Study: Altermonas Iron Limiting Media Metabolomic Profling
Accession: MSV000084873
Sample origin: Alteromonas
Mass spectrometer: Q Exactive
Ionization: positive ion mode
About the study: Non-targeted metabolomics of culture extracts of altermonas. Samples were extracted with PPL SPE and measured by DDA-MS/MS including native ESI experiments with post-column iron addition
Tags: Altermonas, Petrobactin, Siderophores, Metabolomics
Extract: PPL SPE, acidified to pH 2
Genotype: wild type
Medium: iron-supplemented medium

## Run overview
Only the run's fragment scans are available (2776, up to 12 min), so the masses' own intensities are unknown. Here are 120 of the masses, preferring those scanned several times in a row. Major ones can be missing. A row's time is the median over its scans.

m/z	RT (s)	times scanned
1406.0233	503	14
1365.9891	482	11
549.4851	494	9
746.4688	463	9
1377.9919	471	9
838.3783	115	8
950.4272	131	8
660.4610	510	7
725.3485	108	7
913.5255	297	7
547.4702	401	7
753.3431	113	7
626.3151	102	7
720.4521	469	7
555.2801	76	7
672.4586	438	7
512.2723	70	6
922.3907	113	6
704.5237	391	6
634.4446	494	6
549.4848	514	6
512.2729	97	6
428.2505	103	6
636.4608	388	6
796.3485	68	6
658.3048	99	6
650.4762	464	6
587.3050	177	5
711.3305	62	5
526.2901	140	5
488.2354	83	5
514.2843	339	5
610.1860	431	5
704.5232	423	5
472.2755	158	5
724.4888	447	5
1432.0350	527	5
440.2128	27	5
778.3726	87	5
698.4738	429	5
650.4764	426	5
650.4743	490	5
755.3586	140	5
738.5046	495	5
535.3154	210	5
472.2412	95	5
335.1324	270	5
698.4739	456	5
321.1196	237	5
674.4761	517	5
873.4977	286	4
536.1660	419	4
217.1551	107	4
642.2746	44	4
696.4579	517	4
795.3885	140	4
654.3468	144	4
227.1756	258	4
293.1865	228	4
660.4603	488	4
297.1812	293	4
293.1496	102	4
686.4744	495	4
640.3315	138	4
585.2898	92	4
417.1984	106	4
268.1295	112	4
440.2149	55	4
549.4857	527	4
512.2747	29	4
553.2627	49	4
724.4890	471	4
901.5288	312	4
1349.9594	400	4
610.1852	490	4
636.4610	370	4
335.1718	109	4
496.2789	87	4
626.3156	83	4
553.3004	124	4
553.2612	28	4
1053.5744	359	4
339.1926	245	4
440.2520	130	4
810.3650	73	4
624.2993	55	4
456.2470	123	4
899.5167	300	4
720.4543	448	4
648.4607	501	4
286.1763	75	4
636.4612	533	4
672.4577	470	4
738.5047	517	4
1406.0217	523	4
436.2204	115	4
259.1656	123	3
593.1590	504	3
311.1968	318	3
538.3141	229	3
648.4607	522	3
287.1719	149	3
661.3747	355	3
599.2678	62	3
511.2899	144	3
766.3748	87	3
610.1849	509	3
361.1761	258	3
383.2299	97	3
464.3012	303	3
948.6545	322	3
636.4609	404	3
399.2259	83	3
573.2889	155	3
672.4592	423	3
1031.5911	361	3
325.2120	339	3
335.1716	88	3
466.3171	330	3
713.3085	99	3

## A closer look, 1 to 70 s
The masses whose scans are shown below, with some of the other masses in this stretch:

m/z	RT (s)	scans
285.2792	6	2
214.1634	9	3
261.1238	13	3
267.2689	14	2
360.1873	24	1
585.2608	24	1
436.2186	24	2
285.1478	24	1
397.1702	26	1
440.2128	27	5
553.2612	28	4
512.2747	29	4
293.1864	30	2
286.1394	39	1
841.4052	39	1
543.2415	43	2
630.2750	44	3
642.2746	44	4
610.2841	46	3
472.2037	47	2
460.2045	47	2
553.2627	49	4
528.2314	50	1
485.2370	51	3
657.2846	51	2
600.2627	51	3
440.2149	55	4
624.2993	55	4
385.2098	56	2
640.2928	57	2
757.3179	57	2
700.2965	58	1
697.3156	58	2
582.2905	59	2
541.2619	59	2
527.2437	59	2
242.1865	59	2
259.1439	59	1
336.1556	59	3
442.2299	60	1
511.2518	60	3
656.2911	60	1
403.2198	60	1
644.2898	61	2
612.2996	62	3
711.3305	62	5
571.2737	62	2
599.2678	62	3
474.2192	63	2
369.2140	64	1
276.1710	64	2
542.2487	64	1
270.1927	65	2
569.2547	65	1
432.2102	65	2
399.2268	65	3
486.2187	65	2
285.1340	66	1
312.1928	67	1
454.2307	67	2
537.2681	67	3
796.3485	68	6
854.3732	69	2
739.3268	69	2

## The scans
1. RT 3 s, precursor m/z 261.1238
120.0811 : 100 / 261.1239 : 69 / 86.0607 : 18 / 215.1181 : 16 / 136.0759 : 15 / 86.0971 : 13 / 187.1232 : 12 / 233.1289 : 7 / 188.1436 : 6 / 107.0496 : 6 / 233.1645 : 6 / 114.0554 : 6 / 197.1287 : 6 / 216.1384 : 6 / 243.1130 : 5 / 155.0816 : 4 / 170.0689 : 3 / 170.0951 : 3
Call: [M+H]+ of C14H16N2O3; probably cyclo(-L-Phe-D-6-Hyp), O=C1C(Cc2ccccc2)N=C(O)C2(O)CCCN12 or a near isomer.
Peaks:
  261.1239 = precursor
  243.1130 = C14H15N2O2+ loss of H2O
  233.1289 = C13H17N2O2+ loss of CO
  215.1181 = C13H15N2O+ loss of CH2O2
  187.1232 = C12H15N2+ loss of C2H2O3
  136.0759 = C8H10NO+
  120.0811 = C8H10N+
  114.0554 = C5H8NO2+
  107.0496 = C7H7O+
  86.0971 = C5H12N+
  86.0607 = C4H8NO+

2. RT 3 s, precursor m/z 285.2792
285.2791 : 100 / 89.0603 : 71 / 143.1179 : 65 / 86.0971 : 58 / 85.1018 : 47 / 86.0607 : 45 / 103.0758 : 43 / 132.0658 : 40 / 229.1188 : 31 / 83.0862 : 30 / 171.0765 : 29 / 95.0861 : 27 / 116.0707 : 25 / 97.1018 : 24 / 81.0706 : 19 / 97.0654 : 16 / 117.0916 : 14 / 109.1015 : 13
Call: Small ions: 117.0916 C6H13O2+, 103.0758 C5H11O2+, 97.1018 C7H13+, 89.0603 C4H9O2+, 85.1018 C6H13+, 83.0862 C6H11+, 81.0706 C6H9+. Commonly read as 89.0603 (polyethylene glycol unit), though other structures fit.

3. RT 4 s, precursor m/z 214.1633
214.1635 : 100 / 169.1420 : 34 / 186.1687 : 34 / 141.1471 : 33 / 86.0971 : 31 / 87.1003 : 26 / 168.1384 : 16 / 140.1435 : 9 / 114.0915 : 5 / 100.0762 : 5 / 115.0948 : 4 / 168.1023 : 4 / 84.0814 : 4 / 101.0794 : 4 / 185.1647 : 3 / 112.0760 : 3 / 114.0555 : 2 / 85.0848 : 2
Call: Precursor loses CO to 186.1687, CH3NO to 169.1420. Small ions: 140.1435 C9H18N+, 86.0971 C5H12N+, 84.0814 C5H10N+. Commonly read as 86.0971 (leucine or isoleucine immonium), though other structures fit.

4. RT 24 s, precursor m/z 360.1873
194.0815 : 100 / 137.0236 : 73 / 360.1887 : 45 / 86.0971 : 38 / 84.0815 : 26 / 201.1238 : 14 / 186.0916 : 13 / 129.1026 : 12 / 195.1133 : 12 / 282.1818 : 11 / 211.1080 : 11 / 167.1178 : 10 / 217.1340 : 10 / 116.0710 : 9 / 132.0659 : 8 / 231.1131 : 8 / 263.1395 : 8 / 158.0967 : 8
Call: Small ions: 158.0967 C11H12N+, 132.0659 C5H10NO3+, 129.1026 C6H13N2O+, 116.0710 C5H10NO2+, 86.0971 C5H12N+, 84.0815 C5H10N+. Commonly read as 86.0971 (leucine or isoleucine immonium), 84.0815 (lysine or pipecolate immonium), though other structures fit.

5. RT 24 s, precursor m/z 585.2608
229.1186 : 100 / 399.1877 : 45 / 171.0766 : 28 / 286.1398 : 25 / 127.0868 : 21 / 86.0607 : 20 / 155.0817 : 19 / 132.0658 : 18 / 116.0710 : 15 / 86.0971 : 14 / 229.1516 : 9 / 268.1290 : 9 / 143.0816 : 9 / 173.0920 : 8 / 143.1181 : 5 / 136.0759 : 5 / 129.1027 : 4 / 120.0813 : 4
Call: Small ions: 173.0920 C7H13N2O3+, 171.0766 C7H11N2O3+, 155.0817 C7H11N2O2+, 143.1181 C7H15N2O+, 143.0816 C6H11N2O2+, 136.0759 C8H10NO+, 132.0658 C5H10NO3+, 127.0868 C6H11N2O+, 116.0710 C5H10NO2+, 86.0971 C5H12N+, 86.0607 C4H8NO+. Formula candidates: C22H41N4O14+, score 0.13.

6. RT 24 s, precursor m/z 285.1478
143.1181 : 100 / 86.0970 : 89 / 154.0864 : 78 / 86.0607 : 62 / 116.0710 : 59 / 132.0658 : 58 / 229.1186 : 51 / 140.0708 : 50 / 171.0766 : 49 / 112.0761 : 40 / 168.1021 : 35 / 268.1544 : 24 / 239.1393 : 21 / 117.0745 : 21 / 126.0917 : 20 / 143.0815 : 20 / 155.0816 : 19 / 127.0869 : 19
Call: Formula candidates: C10H25N2O5S+, score 0.76. If right, neutral C10H24N2O5S, [M+H]+. Assuming C10H25N2O5S+: fragments: 171.0766 C7H11N2O3+, 168.1021 C9H14NO2+, 155.0816 C7H11N2O2+, 154.0864 C8H12NO2+, 143.1181 C7H15N2O+, 143.0815 C6H11N2O2+, 140.0708 C7H10NO2+, 132.0658 C5H10NO3+, 127.0869 C6H11N2O+, 126.0917 C7H12NO+, 116.0710 C5H10NO2+, 112.0761 C6H10NO+, 86.0970 C5H12N+, 86.0607 C4H8NO+.

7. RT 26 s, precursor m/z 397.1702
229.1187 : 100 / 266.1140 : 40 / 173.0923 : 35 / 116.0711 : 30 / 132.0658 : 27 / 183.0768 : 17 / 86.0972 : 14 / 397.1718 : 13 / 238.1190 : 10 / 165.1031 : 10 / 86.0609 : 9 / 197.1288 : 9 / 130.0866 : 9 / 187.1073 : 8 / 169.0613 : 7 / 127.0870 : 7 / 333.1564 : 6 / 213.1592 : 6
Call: Small ions: 173.0923 C7H13N2O3+, 169.0613 C7H9N2O3+, 165.1031 C9H13N2O+, 132.0658 C5H10NO3+, 130.0866 C6H12NO2+, 127.0870 C6H11N2O+, 116.0711 C5H10NO2+, 86.0972 C5H12N+. Formula candidates: C15H26N4NaO7+, score 0.11.

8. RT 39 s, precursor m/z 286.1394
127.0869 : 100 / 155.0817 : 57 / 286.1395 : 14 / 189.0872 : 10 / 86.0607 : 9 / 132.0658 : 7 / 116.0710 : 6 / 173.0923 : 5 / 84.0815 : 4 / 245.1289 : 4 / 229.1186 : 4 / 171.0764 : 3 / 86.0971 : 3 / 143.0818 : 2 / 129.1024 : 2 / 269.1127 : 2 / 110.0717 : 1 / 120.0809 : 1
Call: [M+H]+ of C12H19N3O5; probably Glycyl-prolyl-hydroxyproline, NCC(=O)N1CCCC1C(=O)N1CC(O)CC1C(=O)O or a near isomer.
Peaks:
  286.1395 = precursor
  189.0872 = C7H13N2O4+ loss of C5H7NO
  173.0923 = C7H13N2O3+
  155.0817 = C7H11N2O2+
  132.0658 = C5H10NO3+
  127.0869 = C6H11N2O+
  116.0710 = C5H10NO2+
  86.0607 = C4H8NO+
  84.0815 = C5H10N+

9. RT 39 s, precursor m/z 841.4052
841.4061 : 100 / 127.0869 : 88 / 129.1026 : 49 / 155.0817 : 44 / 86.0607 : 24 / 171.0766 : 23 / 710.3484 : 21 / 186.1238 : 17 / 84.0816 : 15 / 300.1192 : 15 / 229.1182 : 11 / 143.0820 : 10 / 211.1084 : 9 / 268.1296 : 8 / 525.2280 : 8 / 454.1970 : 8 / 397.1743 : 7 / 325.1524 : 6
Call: Small ions: 171.0766 C7H11N2O3+, 155.0817 C7H11N2O2+, 143.0820 C6H11N2O2+, 129.1026 C6H13N2O+, 127.0869 C6H11N2O+, 86.0607 C4H8NO+, 84.0816 C5H10N+. Commonly read as 84.0816 (lysine or pipecolate immonium), though other structures fit.

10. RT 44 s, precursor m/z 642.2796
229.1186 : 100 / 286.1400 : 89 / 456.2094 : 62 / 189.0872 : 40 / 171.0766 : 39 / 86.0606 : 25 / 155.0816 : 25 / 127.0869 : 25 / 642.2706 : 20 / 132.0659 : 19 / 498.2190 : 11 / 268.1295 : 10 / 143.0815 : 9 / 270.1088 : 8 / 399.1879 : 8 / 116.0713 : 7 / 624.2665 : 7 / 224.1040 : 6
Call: Small ions: 171.0766 C7H11N2O3+, 155.0816 C7H11N2O2+, 143.0815 C6H11N2O2+, 132.0659 C5H10NO3+, 127.0869 C6H11N2O+, 116.0713 C5H10NO2+, 86.0606 C4H8NO+.

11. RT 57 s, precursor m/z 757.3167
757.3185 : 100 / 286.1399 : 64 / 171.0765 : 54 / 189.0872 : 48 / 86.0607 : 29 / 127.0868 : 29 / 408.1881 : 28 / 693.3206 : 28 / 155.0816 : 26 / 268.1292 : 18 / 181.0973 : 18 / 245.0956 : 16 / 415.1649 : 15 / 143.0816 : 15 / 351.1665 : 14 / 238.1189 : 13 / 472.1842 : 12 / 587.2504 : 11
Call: Small ions: 171.0765 C7H11N2O3+, 155.0816 C7H11N2O2+, 143.0816 C6H11N2O2+, 127.0868 C6H11N2O+, 86.0607 C4H8NO+. Formula candidates: C36H50N2NaO14+, score 0.11.

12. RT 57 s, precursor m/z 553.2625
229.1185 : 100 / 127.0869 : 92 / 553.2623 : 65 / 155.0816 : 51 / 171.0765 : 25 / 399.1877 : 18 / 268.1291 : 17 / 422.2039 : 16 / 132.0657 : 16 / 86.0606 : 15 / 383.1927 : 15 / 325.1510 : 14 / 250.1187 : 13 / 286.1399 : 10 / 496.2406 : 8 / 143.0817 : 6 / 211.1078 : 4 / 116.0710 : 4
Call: Tentatively NCC(=O)N1CCCC1C(=O)N1CC(O)CC1C(=O)NCC(=O)N1CCCC1C(=O)N1CC(O)CC1C(=O)O or a related isomer (C24H36N6O9, [M+H]+). Class: Carboxylic acids and derivatives.
Peaks:
  553.2623 = precursor
  496.2406 = C22H34N5O8+ loss of C2H3NO
  422.2039 = C19H28N5O6+
  399.1877 = C17H27N4O7+
  383.1927 = C17H27N4O6+
  286.1399 = C12H20N3O5+
  268.1291 = C12H18N3O4+
  250.1187 = C12H16N3O3+
  229.1185 = C10H17N2O4+
  211.1078 = C10H15N2O3+
  171.0765 = C7H11N2O3+
  155.0816 = C7H11N2O2+
  143.0817 = C6H11N2O2+
  132.0657 = C5H10NO3+
  127.0869 = C6H11N2O+
  86.0606 = C4H8NO+

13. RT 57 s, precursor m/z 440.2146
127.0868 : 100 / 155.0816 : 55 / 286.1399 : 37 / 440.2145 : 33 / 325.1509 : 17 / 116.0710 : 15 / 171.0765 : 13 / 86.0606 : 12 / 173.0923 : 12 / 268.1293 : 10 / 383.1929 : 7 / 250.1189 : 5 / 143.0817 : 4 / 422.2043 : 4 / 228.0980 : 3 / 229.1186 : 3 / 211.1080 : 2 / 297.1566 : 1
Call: [M+H]+ of C19H29N5O7; probably NCC(=O)N1CCCC1C(=O)N1CC(O)CC1C(=O)NCC(=O)N1CCCC1C(=O)O or a near isomer.
Peaks:
  440.2145 = precursor
  422.2043 = C19H28N5O6+ loss of H2O
  383.1929 = C17H27N4O6+ loss of C2H3NO
  325.1509 = C14H21N4O5+
  286.1399 = C12H20N3O5+
  268.1293 = C12H18N3O4+
  250.1189 = C12H16N3O3+
  173.0923 = C7H13N2O3+
  171.0765 = C7H11N2O3+
  155.0816 = C7H11N2O2+
  143.0817 = C6H11N2O2+
  127.0868 = C6H11N2O+
  116.0710 = C5H10NO2+
  86.0606 = C4H8NO+

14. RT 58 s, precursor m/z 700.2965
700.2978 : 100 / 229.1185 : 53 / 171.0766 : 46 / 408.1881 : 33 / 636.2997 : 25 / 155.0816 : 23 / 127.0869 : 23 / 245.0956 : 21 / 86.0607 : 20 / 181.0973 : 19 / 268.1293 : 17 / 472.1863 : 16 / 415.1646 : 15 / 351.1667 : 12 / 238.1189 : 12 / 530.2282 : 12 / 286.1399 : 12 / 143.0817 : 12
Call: Small ions: 171.0766 C7H11N2O3+, 155.0816 C7H11N2O2+, 143.0817 C6H11N2O2+, 127.0869 C6H11N2O+, 86.0607 C4H8NO+.

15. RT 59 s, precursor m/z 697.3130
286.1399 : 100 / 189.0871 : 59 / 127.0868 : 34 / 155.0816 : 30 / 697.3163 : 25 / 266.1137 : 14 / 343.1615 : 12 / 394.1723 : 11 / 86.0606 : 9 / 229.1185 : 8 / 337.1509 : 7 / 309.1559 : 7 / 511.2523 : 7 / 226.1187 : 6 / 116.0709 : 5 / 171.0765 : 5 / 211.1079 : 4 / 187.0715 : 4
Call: Tentative composition C29H45N8O12+.
Peaks:
  697.3163 = precursor
  286.1399 = C12H20N3O5+
  266.1137 = C12H16N3O4+
  229.1185 = C10H17N2O4+
  226.1187 = C10H16N3O3+
  211.1079 = C10H15N2O3+
  189.0871 = C7H13N2O4+
  187.0715 = C7H11N2O4+
  171.0765 = C7H11N2O3+
  155.0816 = C7H11N2O2+
  127.0868 = C6H11N2O+
  116.0709 = C5H10NO2+
  86.0606 = C4H8NO+

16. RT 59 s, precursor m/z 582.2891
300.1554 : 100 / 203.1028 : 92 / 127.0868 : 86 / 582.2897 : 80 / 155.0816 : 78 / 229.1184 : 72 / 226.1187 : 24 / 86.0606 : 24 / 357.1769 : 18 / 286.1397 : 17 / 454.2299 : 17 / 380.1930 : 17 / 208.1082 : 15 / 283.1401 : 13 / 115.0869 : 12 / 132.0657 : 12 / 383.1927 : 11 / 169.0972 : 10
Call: C25H40N7O9+; most likely C25H39N7O9 as [M+H]+. No structure assigned. Class: Polypeptides. A better scan would help confirm this.
Peaks:
  582.2897 = precursor
  454.2299 = C20H32N5O7+
  383.1927 = C17H27N4O6+
  357.1769 = C15H25N4O6+
  300.1554 = C13H22N3O5+
  286.1397 = C12H20N3O5+
  229.1184 = C10H17N2O4+
  226.1187 = C10H16N3O3+
  208.1082 = C10H14N3O2+
  203.1028 = C8H15N2O4+
  169.0972 = C8H13N2O2+
  155.0816 = C7H11N2O2+
  132.0657 = C5H10NO3+
  127.0868 = C6H11N2O+
  115.0869 = C5H11N2O+
  86.0606 = C4H8NO+

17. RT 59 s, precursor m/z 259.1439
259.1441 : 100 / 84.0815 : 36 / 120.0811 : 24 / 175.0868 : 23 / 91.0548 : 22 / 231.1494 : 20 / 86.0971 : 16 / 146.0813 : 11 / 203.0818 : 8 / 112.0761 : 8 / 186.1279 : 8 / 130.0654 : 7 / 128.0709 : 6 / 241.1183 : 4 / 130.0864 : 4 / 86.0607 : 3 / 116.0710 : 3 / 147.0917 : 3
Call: C15H19N2O2+; most likely C15H18N2O2 as [M+H]+. No structure assigned.
Peaks:
  259.1441 = precursor
  231.1494 = C14H19N2O+ loss of CO
  203.0818 = C11H11N2O2+ loss of C4H8
  186.1279 = C13H16N+ loss of C2H3NO2
  175.0868 = C10H11N2O+ loss of C5H8O
  147.0917 = C9H11N2+
  130.0864 = C6H12NO2+
  130.0654 = C9H8N+
  128.0709 = C6H10NO2+
  120.0811 = C8H10N+
  116.0710 = C5H10NO2+
  112.0761 = C6H10NO+
  91.0548 = C7H7+
  86.0971 = C5H12N+
  86.0607 = C4H8NO+
  84.0815 = C5H10N+

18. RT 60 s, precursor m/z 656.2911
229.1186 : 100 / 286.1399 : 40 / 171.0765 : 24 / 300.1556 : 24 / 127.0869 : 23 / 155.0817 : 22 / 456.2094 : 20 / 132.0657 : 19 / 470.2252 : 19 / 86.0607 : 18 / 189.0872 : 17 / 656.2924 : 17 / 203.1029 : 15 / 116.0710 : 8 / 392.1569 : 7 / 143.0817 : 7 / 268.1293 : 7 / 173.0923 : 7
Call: C27H42N7O12+; most likely C27H41N7O12 as [M+H]+. No structure assigned.
Peaks:
  656.2924 = precursor
  300.1556 = C13H22N3O5+
  286.1399 = C12H20N3O5+
  268.1293 = C12H18N3O4+
  229.1186 = C10H17N2O4+
  203.1029 = C8H15N2O4+
  189.0872 = C7H13N2O4+
  173.0923 = C7H13N2O3+
  171.0765 = C7H11N2O3+
  155.0817 = C7H11N2O2+
  143.0817 = C6H11N2O2+
  132.0657 = C5H10NO3+
  127.0869 = C6H11N2O+
  116.0710 = C5H10NO2+
  86.0607 = C4H8NO+
Structure candidates for C27H41N7O12 [M+H]+, most likely first:
  NC(CCC(=O)O)C(=O)NCC(=O)N1CCCC1C(=O)NC(CO)C(=O)NCC(=O)N1CCCC1C(=O)N1CC(O)CC1C(=O)O (in silico): 11%
  other: 89%

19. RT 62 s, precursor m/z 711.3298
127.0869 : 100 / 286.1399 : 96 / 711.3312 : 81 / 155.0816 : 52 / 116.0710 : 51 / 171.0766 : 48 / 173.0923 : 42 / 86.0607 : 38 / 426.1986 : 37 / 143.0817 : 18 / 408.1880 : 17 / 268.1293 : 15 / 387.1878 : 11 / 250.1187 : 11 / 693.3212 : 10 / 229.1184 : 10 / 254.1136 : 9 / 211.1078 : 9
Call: Tentative composition C30H47N8O12+.
Peaks:
  711.3312 = precursor
  693.3212 = C30H45N8O11+ loss of H2O
  286.1399 = C12H20N3O5+
  268.1293 = C12H18N3O4+
  254.1136 = C11H16N3O4+
  250.1187 = C12H16N3O3+
  229.1184 = C10H17N2O4+
  211.1078 = C10H15N2O3+
  173.0923 = C7H13N2O3+
  171.0766 = C7H11N2O3+
  155.0816 = C7H11N2O2+
  143.0817 = C6H11N2O2+
  127.0869 = C6H11N2O+
  116.0710 = C5H10NO2+
  86.0607 = C4H8NO+
Structure candidates for C30H46N8O12 [M+H]+, most likely first:
  CC(O)C(NC(=O)CNC(=O)C1CC(O)CN1C(=O)C1CCCN1C(=O)CN)C(=O)N1CC(O)CC1C(=O)NCC(=O)N1CCCC1C(=O)O (in silico): 10%
  other: 90%

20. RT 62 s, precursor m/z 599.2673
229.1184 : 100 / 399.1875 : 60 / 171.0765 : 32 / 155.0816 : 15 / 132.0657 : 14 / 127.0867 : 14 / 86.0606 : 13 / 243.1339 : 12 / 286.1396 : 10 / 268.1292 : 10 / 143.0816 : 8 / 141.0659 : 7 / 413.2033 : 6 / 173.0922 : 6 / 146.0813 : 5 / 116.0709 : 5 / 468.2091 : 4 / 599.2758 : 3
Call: C25H39N6O11+; most likely C25H38N6O11 as [M+H]+. No structure assigned.
Peaks:
  286.1396 = C12H20N3O5+
  268.1292 = C12H18N3O4+
  243.1339 = C11H19N2O4+
  229.1184 = C10H17N2O4+
  173.0922 = C7H13N2O3+
  171.0765 = C7H11N2O3+
  155.0816 = C7H11N2O2+
  146.0813 = C6H12NO3+
  143.0816 = C6H11N2O2+
  141.0659 = C6H9N2O2+
  132.0657 = C5H10NO3+
  127.0867 = C6H11N2O+
  116.0709 = C5H10NO2+
  86.0606 = C4H8NO+

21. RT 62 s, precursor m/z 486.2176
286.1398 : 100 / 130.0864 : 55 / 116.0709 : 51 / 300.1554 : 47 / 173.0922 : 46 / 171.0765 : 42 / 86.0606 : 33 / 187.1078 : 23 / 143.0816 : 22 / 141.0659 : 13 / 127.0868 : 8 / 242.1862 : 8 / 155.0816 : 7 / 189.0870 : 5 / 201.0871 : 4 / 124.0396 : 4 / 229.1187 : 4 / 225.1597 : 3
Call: Small ions: 173.0922 C7H13N2O3+, 171.0765 C7H11N2O3+, 155.0816 C7H11N2O2+, 143.0816 C6H11N2O2+, 141.0659 C6H9N2O2+, 130.0864 C6H12NO2+, 127.0868 C6H11N2O+, 116.0709 C5H10NO2+, 86.0606 C4H8NO+. Formula candidates: C24H32N5O4S+, score 0.14.

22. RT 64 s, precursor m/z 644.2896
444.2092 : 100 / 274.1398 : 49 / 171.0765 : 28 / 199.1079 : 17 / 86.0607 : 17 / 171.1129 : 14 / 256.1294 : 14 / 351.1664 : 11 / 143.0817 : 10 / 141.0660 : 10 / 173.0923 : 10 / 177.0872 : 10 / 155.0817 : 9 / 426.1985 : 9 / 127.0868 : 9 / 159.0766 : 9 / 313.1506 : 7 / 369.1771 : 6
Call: Small ions: 173.0923 C7H13N2O3+, 171.0765 C7H11N2O3+, 159.0766 C6H11N2O3+, 155.0817 C7H11N2O2+, 143.0817 C6H11N2O2+, 141.0660 C6H9N2O2+, 127.0868 C6H11N2O+, 86.0607 C4H8NO+.

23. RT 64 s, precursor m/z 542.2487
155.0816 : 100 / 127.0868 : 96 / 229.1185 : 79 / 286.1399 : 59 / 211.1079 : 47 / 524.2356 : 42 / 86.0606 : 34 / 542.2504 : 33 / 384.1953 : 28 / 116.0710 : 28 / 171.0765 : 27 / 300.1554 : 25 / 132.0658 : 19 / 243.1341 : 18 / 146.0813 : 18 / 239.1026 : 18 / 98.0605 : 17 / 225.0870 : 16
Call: Small ions: 171.0765 C7H11N2O3+, 155.0816 C7H11N2O2+, 146.0813 C6H12NO3+, 132.0658 C5H10NO3+, 127.0868 C6H11N2O+, 116.0710 C5H10NO2+, 98.0605 C5H8NO+, 86.0606 C4H8NO+. Formula candidates: C26H37N3NaO8+, score 0.14; C28H36N3O8+, score 0.14.

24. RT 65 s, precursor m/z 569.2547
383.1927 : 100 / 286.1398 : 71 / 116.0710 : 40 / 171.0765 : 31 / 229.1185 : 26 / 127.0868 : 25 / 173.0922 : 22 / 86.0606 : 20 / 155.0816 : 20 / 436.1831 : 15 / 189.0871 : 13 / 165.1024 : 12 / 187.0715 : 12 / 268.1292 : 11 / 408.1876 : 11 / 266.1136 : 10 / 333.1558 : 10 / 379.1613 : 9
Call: Small ions: 173.0922 C7H13N2O3+, 171.0765 C7H11N2O3+, 165.1024 C9H13N2O+, 155.0816 C7H11N2O2+, 127.0868 C6H11N2O+, 116.0710 C5H10NO2+, 86.0606 C4H8NO+.

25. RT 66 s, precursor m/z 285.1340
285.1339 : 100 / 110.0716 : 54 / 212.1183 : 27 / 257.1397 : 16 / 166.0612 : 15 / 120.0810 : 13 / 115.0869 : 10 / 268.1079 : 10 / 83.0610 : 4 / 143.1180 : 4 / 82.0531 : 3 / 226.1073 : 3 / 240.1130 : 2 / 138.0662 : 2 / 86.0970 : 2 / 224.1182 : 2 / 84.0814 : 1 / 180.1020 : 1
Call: [M+H]+ of C15H16N4O2; probably CYCLO(-HIS-PHE), O=C1NC(Cc2cnc[nH]2)C(=O)NC1Cc1ccccc1 or a near isomer. Class: Carboxylic acids and derivatives.
Peaks:
  285.1339 = precursor
  268.1079 = C15H14N3O2+ loss of NH3
  257.1397 = C14H17N4O+ loss of CO
  240.1130 = C14H14N3O+ loss of CH3NO
  212.1183 = C13H14N3+ loss of C2H3NO2
  166.0612 = C7H8N3O2+
  138.0662 = C6H8N3O+
  120.0810 = C8H10N+
  115.0869 = C5H11N2O+
  110.0716 = C5H8N3+
  83.0610 = C4H7N2+

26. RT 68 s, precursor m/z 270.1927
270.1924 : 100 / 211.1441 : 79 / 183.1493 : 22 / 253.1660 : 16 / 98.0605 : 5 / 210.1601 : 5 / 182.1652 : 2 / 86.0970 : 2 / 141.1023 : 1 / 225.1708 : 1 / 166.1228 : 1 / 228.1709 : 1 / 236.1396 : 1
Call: Tentatively cyclo(L-Leu-Arg), CC(C)CC1NC(=O)C(CCCNC(=N)N)NC1=O or a related isomer (C12H23N5O2, [M+H]+).
Peaks:
  270.1924 = precursor
  253.1660 = C12H21N4O2+ loss of NH3
  211.1441 = C11H19N2O2+ loss of CH5N3
  210.1601 = C11H20N3O+ loss of CH4N2O
  183.1493 = C10H19N2O+ loss of C2H5N3O
  98.0605 = C5H8NO+
Structure candidates for C12H23N5O2 [M+H]+, most likely first:
  cyclo(L-Leu-Arg), CC(C)CC1NC(=O)C(CCCNC(=N)N)NC1=O: 36%
  CCC(C)C1NC(=O)C(CCCNC(=N)N)NC1=O (in silico): 8%
  other: 56%

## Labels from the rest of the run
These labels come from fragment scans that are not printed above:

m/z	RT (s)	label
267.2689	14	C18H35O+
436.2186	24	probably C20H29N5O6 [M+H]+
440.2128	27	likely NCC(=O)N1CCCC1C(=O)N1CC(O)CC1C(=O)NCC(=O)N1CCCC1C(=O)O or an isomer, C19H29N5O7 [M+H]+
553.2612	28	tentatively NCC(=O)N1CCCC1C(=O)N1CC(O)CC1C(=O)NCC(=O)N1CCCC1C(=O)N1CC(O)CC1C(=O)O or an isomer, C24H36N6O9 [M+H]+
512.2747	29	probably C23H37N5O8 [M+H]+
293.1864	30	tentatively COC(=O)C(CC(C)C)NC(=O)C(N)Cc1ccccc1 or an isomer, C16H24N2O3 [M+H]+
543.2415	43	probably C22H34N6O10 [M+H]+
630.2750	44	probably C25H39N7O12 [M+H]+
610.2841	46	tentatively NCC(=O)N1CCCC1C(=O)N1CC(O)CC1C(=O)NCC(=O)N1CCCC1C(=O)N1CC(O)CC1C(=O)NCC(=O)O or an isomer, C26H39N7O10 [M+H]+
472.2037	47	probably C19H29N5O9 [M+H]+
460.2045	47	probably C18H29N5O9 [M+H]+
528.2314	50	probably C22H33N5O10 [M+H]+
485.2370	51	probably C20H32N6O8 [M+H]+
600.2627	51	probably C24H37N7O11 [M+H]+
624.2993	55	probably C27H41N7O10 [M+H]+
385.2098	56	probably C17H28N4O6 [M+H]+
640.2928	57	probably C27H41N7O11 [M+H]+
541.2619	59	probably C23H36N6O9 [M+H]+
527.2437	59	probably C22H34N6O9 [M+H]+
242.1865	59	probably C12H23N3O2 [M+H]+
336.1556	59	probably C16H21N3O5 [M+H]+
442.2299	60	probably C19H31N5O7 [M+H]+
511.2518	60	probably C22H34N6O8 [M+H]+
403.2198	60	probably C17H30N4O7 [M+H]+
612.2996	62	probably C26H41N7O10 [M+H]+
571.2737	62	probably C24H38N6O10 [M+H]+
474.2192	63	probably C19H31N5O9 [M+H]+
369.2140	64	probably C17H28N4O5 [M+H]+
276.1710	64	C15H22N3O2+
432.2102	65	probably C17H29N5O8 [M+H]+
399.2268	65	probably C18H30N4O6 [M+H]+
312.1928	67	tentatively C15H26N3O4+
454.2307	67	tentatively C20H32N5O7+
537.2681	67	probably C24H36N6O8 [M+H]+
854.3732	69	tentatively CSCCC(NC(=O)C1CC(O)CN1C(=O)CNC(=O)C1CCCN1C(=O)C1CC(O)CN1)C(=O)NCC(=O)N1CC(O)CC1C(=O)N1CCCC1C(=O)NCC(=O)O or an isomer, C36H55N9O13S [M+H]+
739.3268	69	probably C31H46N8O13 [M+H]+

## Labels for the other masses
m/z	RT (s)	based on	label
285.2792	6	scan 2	unlabelled
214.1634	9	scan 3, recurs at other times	unlabelled (perhaps background, or a peak's tail)
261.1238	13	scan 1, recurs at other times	likely cyclo(-L-Phe-D-6-Hyp) or an isomer, C14H16N2O3 [M+H]+ (perhaps background, or a peak's tail)
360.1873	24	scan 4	unlabelled
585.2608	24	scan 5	unlabelled
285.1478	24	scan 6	unlabelled
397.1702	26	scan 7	unlabelled
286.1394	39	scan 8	likely Glycyl-prolyl-hydroxyproline or an isomer, C12H19N3O5 [M+H]+
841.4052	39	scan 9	unlabelled
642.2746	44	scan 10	unlabelled
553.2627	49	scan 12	tentatively NCC(=O)N1CCCC1C(=O)N1CC(O)CC1C(=O)NCC(=O)N1CCCC1C(=O)N1CC(O)CC1C(=O)O or an isomer, C24H36N6O9 [M+H]+
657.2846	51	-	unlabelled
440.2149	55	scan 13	likely NCC(=O)N1CCCC1C(=O)N1CC(O)CC1C(=O)NCC(=O)N1CCCC1C(=O)O or an isomer, C19H29N5O7 [M+H]+
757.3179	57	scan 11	unlabelled
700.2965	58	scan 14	unlabelled
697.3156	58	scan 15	tentatively C29H45N8O12+
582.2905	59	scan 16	probably C25H39N7O9 [M+H]+
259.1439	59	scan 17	probably C15H18N2O2 [M+H]+
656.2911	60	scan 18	probably C27H41N7O12 [M+H]+
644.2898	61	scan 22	unlabelled
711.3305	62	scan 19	tentatively C30H47N8O12+
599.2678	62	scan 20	probably C25H38N6O11 [M+H]+
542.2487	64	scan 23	unlabelled
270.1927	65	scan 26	tentatively cyclo(L-Leu-Arg) or an isomer, C12H23N5O2 [M+H]+
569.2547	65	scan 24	unlabelled
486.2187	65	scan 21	unlabelled
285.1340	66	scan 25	likely CYCLO(-HIS-PHE) or an isomer, C15H16N4O2 [M+H]+
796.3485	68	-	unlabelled